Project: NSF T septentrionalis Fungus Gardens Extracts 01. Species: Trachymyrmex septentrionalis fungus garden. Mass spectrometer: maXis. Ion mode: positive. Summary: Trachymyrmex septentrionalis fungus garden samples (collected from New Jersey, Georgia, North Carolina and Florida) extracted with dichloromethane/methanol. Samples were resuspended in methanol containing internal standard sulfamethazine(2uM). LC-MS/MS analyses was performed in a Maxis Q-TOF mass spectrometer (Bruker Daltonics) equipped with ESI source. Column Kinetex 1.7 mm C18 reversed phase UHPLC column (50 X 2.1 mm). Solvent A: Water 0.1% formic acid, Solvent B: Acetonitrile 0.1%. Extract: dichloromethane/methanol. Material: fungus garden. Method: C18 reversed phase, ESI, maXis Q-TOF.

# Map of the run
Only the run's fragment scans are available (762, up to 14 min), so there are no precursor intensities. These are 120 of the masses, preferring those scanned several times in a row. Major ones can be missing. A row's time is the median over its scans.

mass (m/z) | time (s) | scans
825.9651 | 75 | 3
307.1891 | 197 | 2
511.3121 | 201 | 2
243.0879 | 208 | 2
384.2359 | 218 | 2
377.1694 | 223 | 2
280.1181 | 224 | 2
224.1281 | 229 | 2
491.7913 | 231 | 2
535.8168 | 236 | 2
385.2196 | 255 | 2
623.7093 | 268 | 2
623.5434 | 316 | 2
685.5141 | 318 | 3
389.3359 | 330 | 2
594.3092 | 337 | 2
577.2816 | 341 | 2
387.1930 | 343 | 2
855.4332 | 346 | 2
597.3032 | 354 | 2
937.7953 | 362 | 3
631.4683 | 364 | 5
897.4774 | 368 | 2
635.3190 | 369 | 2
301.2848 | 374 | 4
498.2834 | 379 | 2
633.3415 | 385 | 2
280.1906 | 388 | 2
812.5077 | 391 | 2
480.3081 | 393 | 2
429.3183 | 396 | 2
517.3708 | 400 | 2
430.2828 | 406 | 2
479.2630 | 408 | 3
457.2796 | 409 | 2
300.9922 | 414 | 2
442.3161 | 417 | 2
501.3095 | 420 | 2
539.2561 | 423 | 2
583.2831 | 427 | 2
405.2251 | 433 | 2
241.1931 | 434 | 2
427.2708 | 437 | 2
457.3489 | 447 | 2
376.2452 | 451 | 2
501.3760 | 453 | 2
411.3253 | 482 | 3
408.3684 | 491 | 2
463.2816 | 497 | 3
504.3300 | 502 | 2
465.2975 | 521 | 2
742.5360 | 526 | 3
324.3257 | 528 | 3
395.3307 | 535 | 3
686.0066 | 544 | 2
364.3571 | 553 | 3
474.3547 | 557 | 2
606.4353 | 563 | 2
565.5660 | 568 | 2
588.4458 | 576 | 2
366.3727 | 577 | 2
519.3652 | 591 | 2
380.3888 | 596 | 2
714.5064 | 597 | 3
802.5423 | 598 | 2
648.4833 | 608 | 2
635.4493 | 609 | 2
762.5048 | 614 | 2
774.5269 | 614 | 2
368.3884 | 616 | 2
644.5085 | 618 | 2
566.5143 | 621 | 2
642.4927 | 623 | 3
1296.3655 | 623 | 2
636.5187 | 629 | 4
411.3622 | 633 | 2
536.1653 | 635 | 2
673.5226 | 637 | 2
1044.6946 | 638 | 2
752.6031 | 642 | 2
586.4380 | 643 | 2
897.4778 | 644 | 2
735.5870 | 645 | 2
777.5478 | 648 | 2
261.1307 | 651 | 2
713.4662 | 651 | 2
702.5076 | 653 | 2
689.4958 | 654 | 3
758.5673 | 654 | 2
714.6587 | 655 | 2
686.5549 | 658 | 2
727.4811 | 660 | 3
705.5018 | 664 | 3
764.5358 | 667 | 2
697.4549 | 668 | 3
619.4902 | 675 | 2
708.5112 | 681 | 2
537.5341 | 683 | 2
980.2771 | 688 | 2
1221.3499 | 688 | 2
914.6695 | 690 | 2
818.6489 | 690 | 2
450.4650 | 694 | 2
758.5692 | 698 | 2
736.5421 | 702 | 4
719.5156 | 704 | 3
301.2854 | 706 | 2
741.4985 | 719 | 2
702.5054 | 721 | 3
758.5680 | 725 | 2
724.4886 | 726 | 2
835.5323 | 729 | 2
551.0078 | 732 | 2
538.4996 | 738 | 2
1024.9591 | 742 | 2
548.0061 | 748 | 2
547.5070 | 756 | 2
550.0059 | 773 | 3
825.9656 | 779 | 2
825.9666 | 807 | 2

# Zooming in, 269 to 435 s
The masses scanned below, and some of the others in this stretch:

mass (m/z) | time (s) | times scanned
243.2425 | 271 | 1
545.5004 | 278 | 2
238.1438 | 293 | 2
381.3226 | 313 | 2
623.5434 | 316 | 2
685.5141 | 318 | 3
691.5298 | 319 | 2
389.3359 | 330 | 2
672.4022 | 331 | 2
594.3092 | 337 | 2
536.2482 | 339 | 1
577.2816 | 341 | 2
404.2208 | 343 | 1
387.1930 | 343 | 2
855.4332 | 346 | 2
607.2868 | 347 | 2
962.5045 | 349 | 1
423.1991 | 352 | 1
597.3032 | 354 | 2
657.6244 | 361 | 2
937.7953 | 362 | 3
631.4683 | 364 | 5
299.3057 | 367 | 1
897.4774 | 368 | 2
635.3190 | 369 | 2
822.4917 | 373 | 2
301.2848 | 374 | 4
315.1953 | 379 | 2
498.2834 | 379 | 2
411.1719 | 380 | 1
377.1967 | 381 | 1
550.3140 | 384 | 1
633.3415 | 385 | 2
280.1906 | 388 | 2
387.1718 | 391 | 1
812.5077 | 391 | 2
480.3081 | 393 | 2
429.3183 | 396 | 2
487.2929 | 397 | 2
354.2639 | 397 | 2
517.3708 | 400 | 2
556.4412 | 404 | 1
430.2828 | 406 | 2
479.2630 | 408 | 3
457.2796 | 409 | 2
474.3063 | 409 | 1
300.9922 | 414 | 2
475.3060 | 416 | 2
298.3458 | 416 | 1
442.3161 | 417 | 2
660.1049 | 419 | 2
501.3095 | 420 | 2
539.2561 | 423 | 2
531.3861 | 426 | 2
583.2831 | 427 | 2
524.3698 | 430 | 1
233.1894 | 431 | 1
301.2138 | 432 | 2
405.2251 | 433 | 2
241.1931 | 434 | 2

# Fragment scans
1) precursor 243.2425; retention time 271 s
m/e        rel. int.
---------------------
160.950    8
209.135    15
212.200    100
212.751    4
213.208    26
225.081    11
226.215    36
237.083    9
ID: Best ion formula, uncertain: C14H31N2O+. Estimated probability 0.73.
Structure candidates for C14H30N2O [M+H]+, most likely first:
N-[3-(methylamino)propyl]decanamide, CCCCCCCCCC(=O)NCCCNC (in silico) (7%)
4-(methylamino)-N-(7-methyloctyl)butanamide, CNCCCC(=O)NCCCCCCC(C)C (6%)
none of these (87%)
Assigned peaks:
m/z 212.200 C13H26NO+

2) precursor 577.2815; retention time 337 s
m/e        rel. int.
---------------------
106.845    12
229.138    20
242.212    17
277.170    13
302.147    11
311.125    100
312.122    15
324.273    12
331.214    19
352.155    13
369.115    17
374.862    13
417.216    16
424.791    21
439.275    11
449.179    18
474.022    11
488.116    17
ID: Level 4: C30H34F2N8O2 | [M+H]+.
Assigned peaks:
m/z 229.138 C16H18F+
m/z 242.212 C14H28NO2+
m/z 302.147 C17H18F2N3+
m/z 312.122 C14H13FN8+•
m/z 331.214 C18H27N4O2+
m/z 417.216 C19H26FN8O2+
m/z 449.179 C25H23F2N4O2+

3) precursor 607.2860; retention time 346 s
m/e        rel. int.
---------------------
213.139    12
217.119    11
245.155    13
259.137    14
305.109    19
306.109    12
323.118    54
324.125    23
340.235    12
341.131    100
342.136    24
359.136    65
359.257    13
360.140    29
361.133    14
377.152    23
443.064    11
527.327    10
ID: Precursor loses SO3 to 527.327. No formula scored well. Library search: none.

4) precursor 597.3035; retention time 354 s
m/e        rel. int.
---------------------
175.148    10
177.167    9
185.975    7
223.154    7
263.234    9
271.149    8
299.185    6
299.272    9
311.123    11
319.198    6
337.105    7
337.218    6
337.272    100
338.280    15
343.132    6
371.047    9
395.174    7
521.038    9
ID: A weak lead: LPI 18:2, C27H49O12P, [M+H]+. Estimated probability 0.64.
Assigned peaks:
m/z 175.148 C13H19+
m/z 223.154 C10H23O5+
m/z 271.149 C21H19+
m/z 299.185 C16H27O5+
m/z 299.272 C22H35+
m/z 337.105 C13H22O8P+
m/z 337.272 C21H37O3+

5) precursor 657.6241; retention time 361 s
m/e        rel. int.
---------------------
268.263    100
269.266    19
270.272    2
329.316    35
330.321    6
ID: Best ion formula, uncertain: C38H81N4O4+. Estimated probability 0.82. Likely class: Fatty Acyls.
Assigned peaks:
m/z 268.263 C17H34NO+
m/z 329.316 C19H41N2O2+

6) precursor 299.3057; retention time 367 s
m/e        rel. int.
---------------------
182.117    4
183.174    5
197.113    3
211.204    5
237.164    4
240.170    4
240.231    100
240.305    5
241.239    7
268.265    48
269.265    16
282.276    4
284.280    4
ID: Ion formula C18H39N2O+; adduct and structure open. This scan alone may not settle the call.

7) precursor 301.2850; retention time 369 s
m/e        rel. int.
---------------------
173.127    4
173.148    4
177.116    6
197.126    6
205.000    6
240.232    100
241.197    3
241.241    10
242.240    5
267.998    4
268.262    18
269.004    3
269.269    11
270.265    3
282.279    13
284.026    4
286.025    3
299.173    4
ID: Candidate ion formulas, none certain: C17H37N2O2+ 0.10. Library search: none.

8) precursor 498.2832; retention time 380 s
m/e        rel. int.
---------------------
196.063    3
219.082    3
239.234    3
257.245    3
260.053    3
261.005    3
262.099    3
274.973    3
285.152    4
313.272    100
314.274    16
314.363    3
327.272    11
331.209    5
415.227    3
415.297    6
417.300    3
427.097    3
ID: Best ion formula, uncertain: C22H45NO9P+. Estimated probability 0.83. Likely class: Glycerophospholipids.
Assigned peaks:
m/z 313.272 C19H37O3+

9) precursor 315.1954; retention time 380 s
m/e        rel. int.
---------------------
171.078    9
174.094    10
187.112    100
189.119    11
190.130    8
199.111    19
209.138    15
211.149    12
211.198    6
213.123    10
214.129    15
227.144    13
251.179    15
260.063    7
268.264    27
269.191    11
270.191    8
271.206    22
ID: Tentatively CC(C)c1ccc2c(c1)C(=O)CC1C(C)(C(=O)O)CCCC21C or a related isomer (C20H26O3, [M+H]+). Estimated probability 0.58.
Structure candidates for C20H26O3 [M+H]+, most likely first:
CC(C)c1ccc2c(c1)C(=O)CC1C(C)(C(=O)O)CCCC21C (43%)
CC(C)c1ccc2c(c1)C(=O)CC1C(C)(OC=O)CCCC21C (5%)
none of these (52%)
Assigned peaks:
m/z 187.112 C13H15O+
m/z 199.111 C14H15O+
m/z 251.179 C19H23+
m/z 269.191 C19H25O+
m/z 271.206 C19H27O+

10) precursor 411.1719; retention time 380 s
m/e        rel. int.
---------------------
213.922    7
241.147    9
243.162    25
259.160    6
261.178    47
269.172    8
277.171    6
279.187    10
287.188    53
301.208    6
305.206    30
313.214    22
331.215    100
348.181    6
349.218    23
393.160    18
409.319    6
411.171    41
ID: Precursor loses H2O to 393.160, SO3 to 331.215. No formula scored well. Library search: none.

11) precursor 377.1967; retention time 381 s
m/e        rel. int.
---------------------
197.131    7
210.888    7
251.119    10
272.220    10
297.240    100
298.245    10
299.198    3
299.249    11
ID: Tentatively 2-(2-dodecoxyethoxy)ethyl hydrogen sulfate, CCCCCCCCCCCCOCCOCCOS(=O)(=O)O or a related isomer (C16H34O6S, [M+Na]+). Estimated probability 0.65. Likely class: Organic sulfuric acids and derivatives.
Assigned peaks:
m/z 197.131 C15H17+
m/z 297.240 C16H34NaO3+

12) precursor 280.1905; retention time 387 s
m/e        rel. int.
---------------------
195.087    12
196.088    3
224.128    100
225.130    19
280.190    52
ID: Likely formula C16H25NO3 ([M+H]+, ion C16H26NO3+). This scan alone may not settle the call. Estimated probability 0.72.
Assigned peaks:
m/z 224.128 C12H18NO3+
m/z 280.190 C16H26NO3+ precursor

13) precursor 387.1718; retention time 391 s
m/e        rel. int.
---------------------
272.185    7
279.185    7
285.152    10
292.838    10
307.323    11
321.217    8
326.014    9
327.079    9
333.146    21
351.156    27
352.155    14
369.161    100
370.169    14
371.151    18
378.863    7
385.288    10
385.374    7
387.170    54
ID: Best ion formula, uncertain: C21H24FN2O4+. Estimated probability 0.63.
Assigned peaks:
m/z 279.185 C19H23N2+
m/z 285.152 C18H20FNO+•
m/z 352.155 C21H22NO4+
m/z 369.161 C21H22FN2O3+
m/z 370.169 C21H23FN2O3+•
m/z 371.151 C21H22FNO4+•
m/z 387.170 C21H24FN2O4+ precursor

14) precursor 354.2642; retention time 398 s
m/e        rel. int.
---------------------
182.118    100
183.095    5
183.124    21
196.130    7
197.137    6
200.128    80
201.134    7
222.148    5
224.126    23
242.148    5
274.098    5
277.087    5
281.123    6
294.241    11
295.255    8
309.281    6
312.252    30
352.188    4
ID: Best ion formula, uncertain: C20H36NO4+. This scan alone may not settle the call. Estimated probability 0.87.
Assigned peaks:
m/z 182.118 C10H16NO2+
m/z 200.128 C10H18NO3+
m/z 222.148 C13H20NO2+
m/z 294.241 C18H32NO2+
m/z 312.252 C18H34NO3+

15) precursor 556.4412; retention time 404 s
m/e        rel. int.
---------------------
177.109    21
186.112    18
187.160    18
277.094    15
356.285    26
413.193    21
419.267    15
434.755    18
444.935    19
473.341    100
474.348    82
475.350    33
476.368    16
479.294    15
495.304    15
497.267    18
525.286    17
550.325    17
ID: Best ion formula, uncertain: C28H62NO9+. Some main peaks are unassigned, so the spectrum may be mixed.

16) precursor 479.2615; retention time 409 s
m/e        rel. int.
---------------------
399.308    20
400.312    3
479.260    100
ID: Ion formula C24H40NaO8+; adduct and structure open. This ion alone may not settle the call.

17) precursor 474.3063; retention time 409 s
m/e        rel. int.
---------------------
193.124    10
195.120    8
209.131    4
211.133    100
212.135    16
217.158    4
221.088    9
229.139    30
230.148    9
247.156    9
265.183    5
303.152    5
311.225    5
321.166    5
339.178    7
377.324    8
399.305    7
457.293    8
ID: Ion formula C24H44NO8+; adduct and structure open. This scan alone may not settle the call. Estimated probability 0.91.
Assigned peaks:
m/z 211.133 C12H19O3+
m/z 217.158 C15H21O+

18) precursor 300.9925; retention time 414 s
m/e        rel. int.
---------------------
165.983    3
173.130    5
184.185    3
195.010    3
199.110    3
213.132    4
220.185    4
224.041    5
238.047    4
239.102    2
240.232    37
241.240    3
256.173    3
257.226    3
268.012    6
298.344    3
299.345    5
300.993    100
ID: Ion formula C14H9N2S3+; adduct and structure open. This scan alone may not settle the call.

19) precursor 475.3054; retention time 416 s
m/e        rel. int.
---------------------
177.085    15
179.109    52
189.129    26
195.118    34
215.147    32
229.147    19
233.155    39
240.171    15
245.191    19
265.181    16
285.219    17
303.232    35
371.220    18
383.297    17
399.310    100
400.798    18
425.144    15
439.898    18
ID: Best ion formula, uncertain: C28H43O6+. This ion alone may not settle the call.

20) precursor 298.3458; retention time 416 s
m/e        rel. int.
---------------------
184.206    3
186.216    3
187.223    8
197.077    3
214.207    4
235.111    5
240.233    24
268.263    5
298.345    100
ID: Best ion formula, uncertain: C20H44N+.

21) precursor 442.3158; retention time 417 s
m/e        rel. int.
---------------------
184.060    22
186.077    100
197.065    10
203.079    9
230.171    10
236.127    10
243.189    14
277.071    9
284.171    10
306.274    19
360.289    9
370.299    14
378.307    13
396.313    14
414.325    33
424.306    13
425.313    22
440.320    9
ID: Ion formula C24H44NO6+; adduct and structure open. Estimated probability 0.94.
Assigned peaks:
m/z 184.060 C8H10NO4+
m/z 186.077 C8H12NO4+
m/z 360.289 C23H38NO2+
m/z 424.306 C24H42NO5+
m/z 425.313 C24H43NO5+•

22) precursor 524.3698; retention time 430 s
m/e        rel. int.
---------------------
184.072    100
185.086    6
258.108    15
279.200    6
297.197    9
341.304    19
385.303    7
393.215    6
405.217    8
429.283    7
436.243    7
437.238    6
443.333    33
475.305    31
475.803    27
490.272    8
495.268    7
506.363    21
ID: Ion formula C26H55NO7P+; adduct and structure open.

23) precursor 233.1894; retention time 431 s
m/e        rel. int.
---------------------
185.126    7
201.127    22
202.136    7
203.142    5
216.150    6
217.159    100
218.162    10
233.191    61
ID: Likely formula C16H24O ([M+H]+, ion C16H25O+). Estimated probability 0.78.
Structure candidates for C16H24O [M+H]+, most likely first:
1-(3,5-ditert-butylphenyl)ethanone, CC(=O)c1cc(C(C)(C)C)cc(C(C)(C)C)c1 (10%)
none of these (90%)
Assigned peaks:
m/z 217.159 C15H21O+
m/z 233.191 C16H25O+ precursor

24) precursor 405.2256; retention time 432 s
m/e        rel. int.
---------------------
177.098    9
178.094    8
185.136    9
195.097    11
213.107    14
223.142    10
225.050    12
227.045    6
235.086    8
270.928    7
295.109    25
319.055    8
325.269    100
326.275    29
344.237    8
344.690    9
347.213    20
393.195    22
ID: Best ion formula, uncertain: C18H38NaO6S+. This scan alone may not settle the call. Some main peaks are unassigned, so the spectrum may be mixed.

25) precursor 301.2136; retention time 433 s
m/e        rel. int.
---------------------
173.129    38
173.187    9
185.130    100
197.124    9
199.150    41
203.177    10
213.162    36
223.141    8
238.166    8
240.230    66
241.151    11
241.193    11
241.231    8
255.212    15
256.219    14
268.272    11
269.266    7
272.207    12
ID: Best ion formula, uncertain: C18H30NaO2+. Estimated probability 0.60.

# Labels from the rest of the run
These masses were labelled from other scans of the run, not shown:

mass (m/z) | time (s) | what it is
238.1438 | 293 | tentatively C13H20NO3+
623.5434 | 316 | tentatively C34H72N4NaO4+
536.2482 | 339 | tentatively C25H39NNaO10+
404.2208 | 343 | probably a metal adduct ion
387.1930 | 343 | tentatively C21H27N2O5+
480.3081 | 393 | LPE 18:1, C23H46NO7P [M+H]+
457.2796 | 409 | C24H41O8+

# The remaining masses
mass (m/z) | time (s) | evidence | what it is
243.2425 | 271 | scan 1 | tentatively C14H31N2O+
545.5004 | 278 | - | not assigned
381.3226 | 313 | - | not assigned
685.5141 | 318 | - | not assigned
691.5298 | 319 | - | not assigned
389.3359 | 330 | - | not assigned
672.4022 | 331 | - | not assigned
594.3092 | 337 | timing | probably [M+NH4]+ of the molecule that gives 577.2816 (C30H34F2N8O2)
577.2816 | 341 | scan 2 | probably C30H34F2N8O2 [M+H]+
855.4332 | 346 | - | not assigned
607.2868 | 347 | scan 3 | not assigned
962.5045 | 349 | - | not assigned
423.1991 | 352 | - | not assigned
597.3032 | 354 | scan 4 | tentatively LPI 18:2, C27H49O12P [M+H]+
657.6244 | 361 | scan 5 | tentatively C38H81N4O4+
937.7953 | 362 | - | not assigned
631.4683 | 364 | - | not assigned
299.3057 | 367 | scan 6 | probably C18H39N2O+
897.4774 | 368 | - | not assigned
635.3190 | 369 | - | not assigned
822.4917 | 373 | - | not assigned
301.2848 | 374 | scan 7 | not assigned
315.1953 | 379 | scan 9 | tentatively CC(C)c1ccc2c(c1)C(=O)CC1C(C)(C(=O)O)CCCC21C or an isomer, C20H26O3 [M+H]+
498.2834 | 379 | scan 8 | tentatively C22H45NO9P+
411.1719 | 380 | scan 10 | not assigned
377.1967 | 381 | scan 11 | tentatively 2-(2-dodecoxyethoxy)ethyl hydrogen sulfate or an isomer, C16H34O6S [M+Na]+, usually a lab contaminant
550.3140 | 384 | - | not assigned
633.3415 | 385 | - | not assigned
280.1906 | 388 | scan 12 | probably C16H25NO3 [M+H]+
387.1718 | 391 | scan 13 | tentatively C21H24FN2O4+
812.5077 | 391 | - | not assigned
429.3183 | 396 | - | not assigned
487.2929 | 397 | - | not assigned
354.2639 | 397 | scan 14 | tentatively C20H36NO4+
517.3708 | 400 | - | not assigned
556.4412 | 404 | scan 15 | tentatively C28H62NO9+ (the spectrum may be mixed)
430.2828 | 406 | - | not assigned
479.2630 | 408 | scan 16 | probably C24H40NaO8+
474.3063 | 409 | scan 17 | probably C24H44NO8+
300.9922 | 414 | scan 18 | probably C14H9N2S3+
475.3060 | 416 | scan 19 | tentatively C28H43O6+
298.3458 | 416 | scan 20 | tentatively C20H44N+
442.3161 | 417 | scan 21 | C24H44NO6+
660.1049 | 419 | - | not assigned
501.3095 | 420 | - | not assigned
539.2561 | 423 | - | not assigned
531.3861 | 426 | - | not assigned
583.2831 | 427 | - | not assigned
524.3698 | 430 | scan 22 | probably C26H55NO7P+
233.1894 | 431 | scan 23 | probably C16H24O [M+H]+
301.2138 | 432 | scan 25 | tentatively C18H30NaO2+
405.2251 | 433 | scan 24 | tentatively C18H38NaO6S+ (the spectrum may be mixed)
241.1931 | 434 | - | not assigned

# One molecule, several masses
- At 341 s, 2 masses probably come from one molecule, C30H34F2N8O2: 577.2816 [M+H]+ and 594.3092 [M+NH4]+.